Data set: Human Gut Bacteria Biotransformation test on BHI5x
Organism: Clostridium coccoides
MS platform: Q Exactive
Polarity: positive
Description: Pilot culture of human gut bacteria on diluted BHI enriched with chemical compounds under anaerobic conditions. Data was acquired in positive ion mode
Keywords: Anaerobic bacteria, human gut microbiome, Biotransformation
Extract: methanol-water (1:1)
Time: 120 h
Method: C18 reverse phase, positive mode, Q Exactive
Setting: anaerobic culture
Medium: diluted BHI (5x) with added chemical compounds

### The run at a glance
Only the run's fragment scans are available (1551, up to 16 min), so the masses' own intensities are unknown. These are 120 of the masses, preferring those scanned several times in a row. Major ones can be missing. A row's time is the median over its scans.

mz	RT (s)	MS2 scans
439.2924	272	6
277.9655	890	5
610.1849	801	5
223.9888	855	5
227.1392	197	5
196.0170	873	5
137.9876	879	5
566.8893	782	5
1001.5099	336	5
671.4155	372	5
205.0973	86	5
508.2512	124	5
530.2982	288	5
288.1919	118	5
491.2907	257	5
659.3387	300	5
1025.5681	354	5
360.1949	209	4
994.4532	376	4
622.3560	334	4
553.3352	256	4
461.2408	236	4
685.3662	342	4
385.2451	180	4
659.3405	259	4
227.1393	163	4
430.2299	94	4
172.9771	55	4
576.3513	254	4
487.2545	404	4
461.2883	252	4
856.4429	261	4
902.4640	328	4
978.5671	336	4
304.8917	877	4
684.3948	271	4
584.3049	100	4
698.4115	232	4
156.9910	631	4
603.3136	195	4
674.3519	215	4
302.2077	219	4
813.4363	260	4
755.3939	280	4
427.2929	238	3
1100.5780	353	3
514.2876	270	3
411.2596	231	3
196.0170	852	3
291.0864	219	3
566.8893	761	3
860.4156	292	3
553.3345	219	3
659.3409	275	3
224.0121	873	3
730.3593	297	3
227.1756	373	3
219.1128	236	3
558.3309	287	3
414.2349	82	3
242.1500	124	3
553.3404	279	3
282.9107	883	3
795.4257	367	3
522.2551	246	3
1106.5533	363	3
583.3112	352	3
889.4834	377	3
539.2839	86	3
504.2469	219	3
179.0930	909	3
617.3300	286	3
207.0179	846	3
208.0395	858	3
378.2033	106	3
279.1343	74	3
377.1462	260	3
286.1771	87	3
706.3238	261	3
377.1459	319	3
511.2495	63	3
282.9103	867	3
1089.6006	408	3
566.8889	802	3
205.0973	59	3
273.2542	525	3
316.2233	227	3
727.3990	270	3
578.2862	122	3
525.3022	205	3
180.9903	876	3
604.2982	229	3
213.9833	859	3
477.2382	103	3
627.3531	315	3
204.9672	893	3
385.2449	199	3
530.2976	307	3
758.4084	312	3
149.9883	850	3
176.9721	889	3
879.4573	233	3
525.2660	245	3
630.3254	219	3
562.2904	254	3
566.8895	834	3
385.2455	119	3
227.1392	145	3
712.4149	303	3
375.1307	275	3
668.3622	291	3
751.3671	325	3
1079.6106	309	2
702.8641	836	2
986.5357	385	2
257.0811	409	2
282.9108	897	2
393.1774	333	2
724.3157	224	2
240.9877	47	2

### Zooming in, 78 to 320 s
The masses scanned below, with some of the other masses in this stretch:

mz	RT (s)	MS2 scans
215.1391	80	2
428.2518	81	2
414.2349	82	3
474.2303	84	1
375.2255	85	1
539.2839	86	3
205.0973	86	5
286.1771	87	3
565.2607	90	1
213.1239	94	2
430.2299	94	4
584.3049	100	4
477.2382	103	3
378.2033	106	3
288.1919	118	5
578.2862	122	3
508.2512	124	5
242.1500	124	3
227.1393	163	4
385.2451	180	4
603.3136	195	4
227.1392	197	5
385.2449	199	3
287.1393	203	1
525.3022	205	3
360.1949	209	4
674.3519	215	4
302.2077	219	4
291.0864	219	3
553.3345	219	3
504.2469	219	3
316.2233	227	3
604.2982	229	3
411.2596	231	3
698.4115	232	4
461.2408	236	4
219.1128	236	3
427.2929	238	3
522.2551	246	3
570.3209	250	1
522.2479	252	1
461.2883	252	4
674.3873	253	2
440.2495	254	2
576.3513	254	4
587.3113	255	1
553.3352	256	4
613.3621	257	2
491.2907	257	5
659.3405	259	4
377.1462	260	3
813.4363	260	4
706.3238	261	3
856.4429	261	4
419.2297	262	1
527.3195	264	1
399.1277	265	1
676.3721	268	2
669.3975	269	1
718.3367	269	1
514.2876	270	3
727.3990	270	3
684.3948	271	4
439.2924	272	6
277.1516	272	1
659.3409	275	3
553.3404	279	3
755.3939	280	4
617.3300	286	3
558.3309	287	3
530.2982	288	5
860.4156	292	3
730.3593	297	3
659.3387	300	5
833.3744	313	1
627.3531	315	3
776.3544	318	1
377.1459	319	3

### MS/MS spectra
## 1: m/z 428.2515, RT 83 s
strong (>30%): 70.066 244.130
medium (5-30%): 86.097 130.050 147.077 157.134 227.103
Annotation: Likely formula C19H33N5O6 ([M+H]+, ion C19H34N5O6+). Confidence 1.00. Class: Polypeptides.
Structure candidates for C19H33N5O6 [M+H]+, most likely first: CCC(C)C(NC(=O)C(C)N)C(=O)N1CCCC1C(=O)NC(CCC(N)=O)C(=O)O (in silico) 0.10 | CC(C)CC(NC(=O)C(C)N)C(=O)N1CCCC1C(=O)NC(CCC(N)=O)C(=O)O (in silico) 0.07 | other 0.83

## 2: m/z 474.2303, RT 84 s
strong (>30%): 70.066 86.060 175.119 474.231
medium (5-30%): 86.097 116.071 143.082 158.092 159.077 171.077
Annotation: Composition C18H32N7O8+; not identified further. Confidence 0.96.

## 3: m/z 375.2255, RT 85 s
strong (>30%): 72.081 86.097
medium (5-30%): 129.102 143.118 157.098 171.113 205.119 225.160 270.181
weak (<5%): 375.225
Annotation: Composition C16H31N4O6+; not identified further. Confidence 0.90.

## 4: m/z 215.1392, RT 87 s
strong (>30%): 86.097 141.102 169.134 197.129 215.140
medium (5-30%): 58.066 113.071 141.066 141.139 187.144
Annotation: Composition C10H19N2O3+; not identified further. Confidence 1.00.

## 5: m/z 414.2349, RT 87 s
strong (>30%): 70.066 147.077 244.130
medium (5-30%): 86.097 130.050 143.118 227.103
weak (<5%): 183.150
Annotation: Likely formula C18H31N5O6 ([M+H]+, ion C18H32N5O6+). Confidence 1.00.
Structure candidates for C18H31N5O6 [M+H]+, most likely first: CC(C)CC(NC(=O)CN)C(=O)N1CCCC1C(=O)NC(CCC(N)=O)C(=O)O (in silico) 0.06 | CCC(C)C(NC(=O)CN)C(=O)N1CCCC1C(=O)NC(CCC(N)=O)C(=O)O (in silico) 0.05 | other 0.89

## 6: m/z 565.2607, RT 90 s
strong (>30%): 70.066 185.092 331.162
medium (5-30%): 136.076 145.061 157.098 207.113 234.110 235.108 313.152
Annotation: Likely formula C25H36N6O9 ([M+H]+, ion C25H37N6O9+). Confidence 1.00.
Structure candidates for C25H36N6O9 [M+H]+, most likely first: CC(N)C(=O)NC(Cc1ccc(O)cc1)C(=O)N1CCCC1C(=O)NC(CO)C(=O)NCC(=O)NC(C)C(=O)O (in silico) 0.17 | other 0.83

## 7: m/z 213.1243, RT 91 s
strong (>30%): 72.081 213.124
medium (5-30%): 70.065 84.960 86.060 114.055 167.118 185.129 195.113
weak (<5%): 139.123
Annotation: Likely formula C10H16N2O3 ([M+H]+, ion C10H17N2O3+). Confidence 0.97.
Structure candidates for C10H16N2O3 [M+H]+, most likely first: CC(C)C1NC(=O)C2CC(O)CN2C1=O 0.24 | CC(C)C1NC(=O)C2C(O)CCN2C1=O 0.09 | CC(C)C1N=C(O)C2CCC(O)N2C1=O (in silico) 0.05 | other 0.62

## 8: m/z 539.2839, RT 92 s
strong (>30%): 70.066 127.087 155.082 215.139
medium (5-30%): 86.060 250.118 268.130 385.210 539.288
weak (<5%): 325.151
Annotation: Likely formula C24H38N6O8 ([M+H]+, ion C24H39N6O8+). Confidence 0.99.
Structure candidates for C24H38N6O8 [M+H]+, most likely first: CC(C)C(NC(=O)C1CCCN1C(=O)CNC(=O)C1CC(O)CN1C(=O)C1CCCN1C(=O)CN)C(=O)O (in silico) 0.15 | other 0.85

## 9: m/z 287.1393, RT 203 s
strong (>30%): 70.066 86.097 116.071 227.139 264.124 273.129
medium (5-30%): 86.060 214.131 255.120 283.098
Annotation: Ion formula probably C16H19N2O3+.

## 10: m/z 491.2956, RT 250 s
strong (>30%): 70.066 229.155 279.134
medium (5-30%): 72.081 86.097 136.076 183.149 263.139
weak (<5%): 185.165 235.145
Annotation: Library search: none. Formula candidates: C27H43N2O4S+, score 0.08. Small ions: 136.076 C8H10NO+, 86.097 C5H12N+, 72.081 C4H10N+, 70.066 C4H8N+.

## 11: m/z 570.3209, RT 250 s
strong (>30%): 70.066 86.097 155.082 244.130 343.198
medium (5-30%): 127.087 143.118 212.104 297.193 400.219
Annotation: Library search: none. No formula scored well. Small ions: 155.082 C7H11N2O2+, 143.118 C7H15N2O+, 127.087 C6H11N2O+, 86.097 C5H12N+, 70.066 C4H8N+.

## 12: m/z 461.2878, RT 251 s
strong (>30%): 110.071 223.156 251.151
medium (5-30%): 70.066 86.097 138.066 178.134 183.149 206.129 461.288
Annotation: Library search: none. Formula candidates: C23H37N6O4+, score 0.29. Small ions: 138.066 C6H8N3O+, 110.071 C5H8N3+, 86.097 C5H12N+, 70.066 C4H8N+.

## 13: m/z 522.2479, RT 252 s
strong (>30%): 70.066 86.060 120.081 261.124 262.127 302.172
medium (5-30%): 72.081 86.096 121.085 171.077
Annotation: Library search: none. No formula scored well. Small ions: 120.081 C8H10N+, 86.096 C5H12N+, 86.060 C4H8NO+, 72.081 C4H10N+, 70.066 C4H8N+.

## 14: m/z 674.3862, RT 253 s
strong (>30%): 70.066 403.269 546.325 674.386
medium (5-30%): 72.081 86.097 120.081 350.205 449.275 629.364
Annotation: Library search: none. No formula scored well. Precursor loses CH3NO to 629.364. Small ions: 120.081 C8H10N+, 86.097 C5H12N+, 72.081 C4H10N+, 70.066 C4H8N+.

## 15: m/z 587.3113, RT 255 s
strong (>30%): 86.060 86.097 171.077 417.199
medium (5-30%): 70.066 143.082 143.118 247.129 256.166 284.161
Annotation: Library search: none. Formula candidates: C27H47N4O8S+, score 0.10. Small ions: 171.077 C7H11N2O3+, 143.118 C7H15N2O+, 143.082 C6H11N2O2+, 86.097 C5H12N+, 86.060 C4H8NO+.

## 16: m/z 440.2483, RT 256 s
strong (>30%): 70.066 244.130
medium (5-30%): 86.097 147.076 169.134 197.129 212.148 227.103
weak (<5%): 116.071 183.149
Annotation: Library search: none. No formula scored well. Small ions: 169.134 C9H17N2O+, 147.076 C5H11N2O3+, 86.097 C5H12N+, 70.066 C4H8N+.

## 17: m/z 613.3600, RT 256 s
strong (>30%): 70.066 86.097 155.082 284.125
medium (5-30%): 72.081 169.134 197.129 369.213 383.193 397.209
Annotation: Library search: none. Formula candidates: C33H49N4O7+, score 0.18. Small ions: 169.134 C9H17N2O+, 155.082 C7H11N2O2+, 86.097 C5H12N+, 72.081 C4H10N+, 70.066 C4H8N+.

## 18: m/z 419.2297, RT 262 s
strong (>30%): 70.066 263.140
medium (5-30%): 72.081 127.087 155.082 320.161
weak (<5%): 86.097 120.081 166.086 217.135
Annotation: Likely formula C21H30N4O5 ([M+H]+, ion C21H31N4O5+). This scan alone may not settle the call. Confidence 0.79.
Structure candidates for C21H30N4O5 [M+H]+, most likely first: CC(C)C(N)C(=O)N1CCCC1C(=O)NCC(=O)NC(Cc1ccccc1)C(=O)O (in silico) 0.16 | other 0.84

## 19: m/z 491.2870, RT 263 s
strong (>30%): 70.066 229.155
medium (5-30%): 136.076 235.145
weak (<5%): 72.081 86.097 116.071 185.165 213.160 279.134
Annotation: Likely formula C25H38N4O6 ([M+H]+, ion C25H39N4O6+). Confidence 0.86.
Structure candidates for C25H38N4O6 [M+H]+, most likely first: tyrosyl-l-valyl-l-prolyl-l-leucine, CC(C)CC(NC(=O)C1CCCN1C(=O)C(NC(=O)C(N)Cc1ccc(O)cc1)C(C)C)C(=O)O 0.18 | CCC(C)C(NC(=O)C1CCCN1C(=O)C(NC(=O)C(N)Cc1ccc(O)cc1)C(C)C)C(=O)O (in silico) 0.03 | other 0.79

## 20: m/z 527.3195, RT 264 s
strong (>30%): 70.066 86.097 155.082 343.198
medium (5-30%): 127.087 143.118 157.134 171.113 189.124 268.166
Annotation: Likely formula C24H42N6O7 ([M+H]+, ion C24H43N6O7+). Confidence 0.84. Class: Polypeptides.

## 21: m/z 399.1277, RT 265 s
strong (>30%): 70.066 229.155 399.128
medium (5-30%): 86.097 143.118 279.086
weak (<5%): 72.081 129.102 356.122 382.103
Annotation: Composition C17H20N4NaO6+; not identified further. Confidence 0.97.

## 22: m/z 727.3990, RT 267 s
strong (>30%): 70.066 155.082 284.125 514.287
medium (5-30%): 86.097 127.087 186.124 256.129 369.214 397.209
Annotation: Ion formula probably C32H55N8O11+. Confidence 0.64.

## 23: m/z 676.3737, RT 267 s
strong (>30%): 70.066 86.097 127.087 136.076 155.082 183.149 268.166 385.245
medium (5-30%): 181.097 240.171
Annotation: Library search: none. No formula scored well. Small ions: 155.082 C7H11N2O2+, 136.076 C8H10NO+, 127.087 C6H11N2O+, 86.097 C5H12N+, 70.066 C4H8N+.

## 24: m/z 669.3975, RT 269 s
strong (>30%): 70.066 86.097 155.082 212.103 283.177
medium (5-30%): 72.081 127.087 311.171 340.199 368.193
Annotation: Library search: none. Formula candidates: C35H53N6O7+, score 0.09. Small ions: 155.082 C7H11N2O2+, 127.087 C6H11N2O+, 86.097 C5H12N+, 72.081 C4H10N+, 70.066 C4H8N+.

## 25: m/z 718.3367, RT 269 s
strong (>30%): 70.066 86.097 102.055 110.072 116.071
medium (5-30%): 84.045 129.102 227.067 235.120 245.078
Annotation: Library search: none. Formula candidates: C40H52N3O5S2+, score 0.13. Small ions: 116.071 C5H10NO2+, 110.072 C5H8N3+, 102.055 C4H8NO2+, 86.097 C5H12N+, 70.066 C4H8N+.

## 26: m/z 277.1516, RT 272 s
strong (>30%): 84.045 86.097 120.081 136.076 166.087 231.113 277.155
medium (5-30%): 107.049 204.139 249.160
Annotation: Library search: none. No formula scored well. Small ions: 136.076 C8H10NO+, 120.081 C8H10N+, 107.049 C7H7O+, 86.097 C5H12N+, 84.045 C4H6NO+.

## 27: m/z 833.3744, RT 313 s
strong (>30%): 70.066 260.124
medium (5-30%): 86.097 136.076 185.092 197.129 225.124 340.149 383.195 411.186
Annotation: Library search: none. No formula scored well. Small ions: 136.076 C8H10NO+, 86.097 C5H12N+, 70.066 C4H8N+.

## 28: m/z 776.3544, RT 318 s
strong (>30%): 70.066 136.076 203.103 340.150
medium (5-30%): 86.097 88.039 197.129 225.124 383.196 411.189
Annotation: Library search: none. No formula scored well. Small ions: 136.076 C8H10NO+, 88.039 C3H6NO2+, 86.097 C5H12N+, 70.066 C4H8N+.

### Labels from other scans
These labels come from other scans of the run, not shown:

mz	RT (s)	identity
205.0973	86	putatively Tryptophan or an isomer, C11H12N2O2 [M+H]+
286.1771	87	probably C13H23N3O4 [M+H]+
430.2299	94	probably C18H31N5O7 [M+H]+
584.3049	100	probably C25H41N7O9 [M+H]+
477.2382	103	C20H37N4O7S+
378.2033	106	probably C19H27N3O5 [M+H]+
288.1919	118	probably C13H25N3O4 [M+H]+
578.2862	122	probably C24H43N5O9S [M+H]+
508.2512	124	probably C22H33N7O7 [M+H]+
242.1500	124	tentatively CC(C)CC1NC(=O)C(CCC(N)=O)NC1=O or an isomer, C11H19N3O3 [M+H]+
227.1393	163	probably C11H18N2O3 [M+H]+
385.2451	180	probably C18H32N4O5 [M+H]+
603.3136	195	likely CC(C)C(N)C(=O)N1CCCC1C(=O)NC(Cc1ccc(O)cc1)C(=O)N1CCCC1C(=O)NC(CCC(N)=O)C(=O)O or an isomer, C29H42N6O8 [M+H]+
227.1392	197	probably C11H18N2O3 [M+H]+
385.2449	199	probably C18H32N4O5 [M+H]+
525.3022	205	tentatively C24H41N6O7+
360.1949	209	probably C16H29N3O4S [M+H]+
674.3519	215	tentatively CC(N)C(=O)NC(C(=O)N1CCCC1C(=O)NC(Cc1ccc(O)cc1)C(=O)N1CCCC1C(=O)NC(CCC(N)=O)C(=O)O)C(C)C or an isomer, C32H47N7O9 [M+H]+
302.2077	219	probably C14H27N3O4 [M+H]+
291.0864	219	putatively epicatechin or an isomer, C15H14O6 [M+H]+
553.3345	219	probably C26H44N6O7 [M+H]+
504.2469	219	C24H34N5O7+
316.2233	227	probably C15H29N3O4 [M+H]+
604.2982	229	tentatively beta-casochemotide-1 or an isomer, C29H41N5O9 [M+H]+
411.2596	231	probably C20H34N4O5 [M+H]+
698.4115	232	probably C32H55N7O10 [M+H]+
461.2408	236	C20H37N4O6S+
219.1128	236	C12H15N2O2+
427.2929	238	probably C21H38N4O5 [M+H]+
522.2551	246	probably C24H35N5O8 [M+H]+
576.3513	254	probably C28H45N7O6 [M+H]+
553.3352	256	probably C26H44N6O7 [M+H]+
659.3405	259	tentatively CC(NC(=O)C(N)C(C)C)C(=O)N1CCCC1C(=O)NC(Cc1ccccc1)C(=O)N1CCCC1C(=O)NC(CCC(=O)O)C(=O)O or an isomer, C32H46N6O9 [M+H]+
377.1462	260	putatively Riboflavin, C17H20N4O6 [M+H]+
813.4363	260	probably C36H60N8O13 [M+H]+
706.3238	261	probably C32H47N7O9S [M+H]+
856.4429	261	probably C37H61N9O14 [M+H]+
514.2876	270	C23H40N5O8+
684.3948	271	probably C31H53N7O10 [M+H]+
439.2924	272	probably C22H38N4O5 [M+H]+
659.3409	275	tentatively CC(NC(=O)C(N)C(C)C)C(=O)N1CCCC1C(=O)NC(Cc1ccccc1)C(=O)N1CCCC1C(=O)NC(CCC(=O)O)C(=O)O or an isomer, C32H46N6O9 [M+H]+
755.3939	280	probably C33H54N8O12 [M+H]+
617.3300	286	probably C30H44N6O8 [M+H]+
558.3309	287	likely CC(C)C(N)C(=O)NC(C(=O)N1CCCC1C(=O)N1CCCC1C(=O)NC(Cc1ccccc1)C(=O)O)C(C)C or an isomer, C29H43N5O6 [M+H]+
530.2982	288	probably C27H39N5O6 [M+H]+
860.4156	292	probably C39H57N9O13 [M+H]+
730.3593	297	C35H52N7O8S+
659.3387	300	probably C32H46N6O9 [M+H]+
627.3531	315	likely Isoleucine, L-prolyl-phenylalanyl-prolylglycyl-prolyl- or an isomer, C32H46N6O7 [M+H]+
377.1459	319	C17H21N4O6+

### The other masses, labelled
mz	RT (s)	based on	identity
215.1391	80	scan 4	C10H19N2O3+
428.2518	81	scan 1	probably C19H33N5O6 [M+H]+
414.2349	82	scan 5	probably C18H31N5O6 [M+H]+
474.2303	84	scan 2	C18H32N7O8+
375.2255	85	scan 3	C16H31N4O6+
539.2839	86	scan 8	probably C24H38N6O8 [M+H]+
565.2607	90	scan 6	probably C25H36N6O9 [M+H]+
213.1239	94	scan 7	probably C10H16N2O3 [M+H]+
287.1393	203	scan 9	tentatively C16H19N2O3+
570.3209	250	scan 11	unknown
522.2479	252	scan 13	unknown
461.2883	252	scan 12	unknown
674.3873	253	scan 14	unknown
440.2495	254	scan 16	unknown
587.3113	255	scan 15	unknown
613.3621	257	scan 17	unknown
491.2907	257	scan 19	probably C25H38N4O6 [M+H]+
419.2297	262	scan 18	probably C21H30N4O5 [M+H]+
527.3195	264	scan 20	probably C24H42N6O7 [M+H]+
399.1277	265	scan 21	C17H20N4NaO6+
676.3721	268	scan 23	unknown
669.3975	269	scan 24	unknown
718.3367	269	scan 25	unknown
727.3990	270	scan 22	tentatively C32H55N8O11+
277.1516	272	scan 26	unknown
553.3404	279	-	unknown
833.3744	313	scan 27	unknown
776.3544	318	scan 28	unknown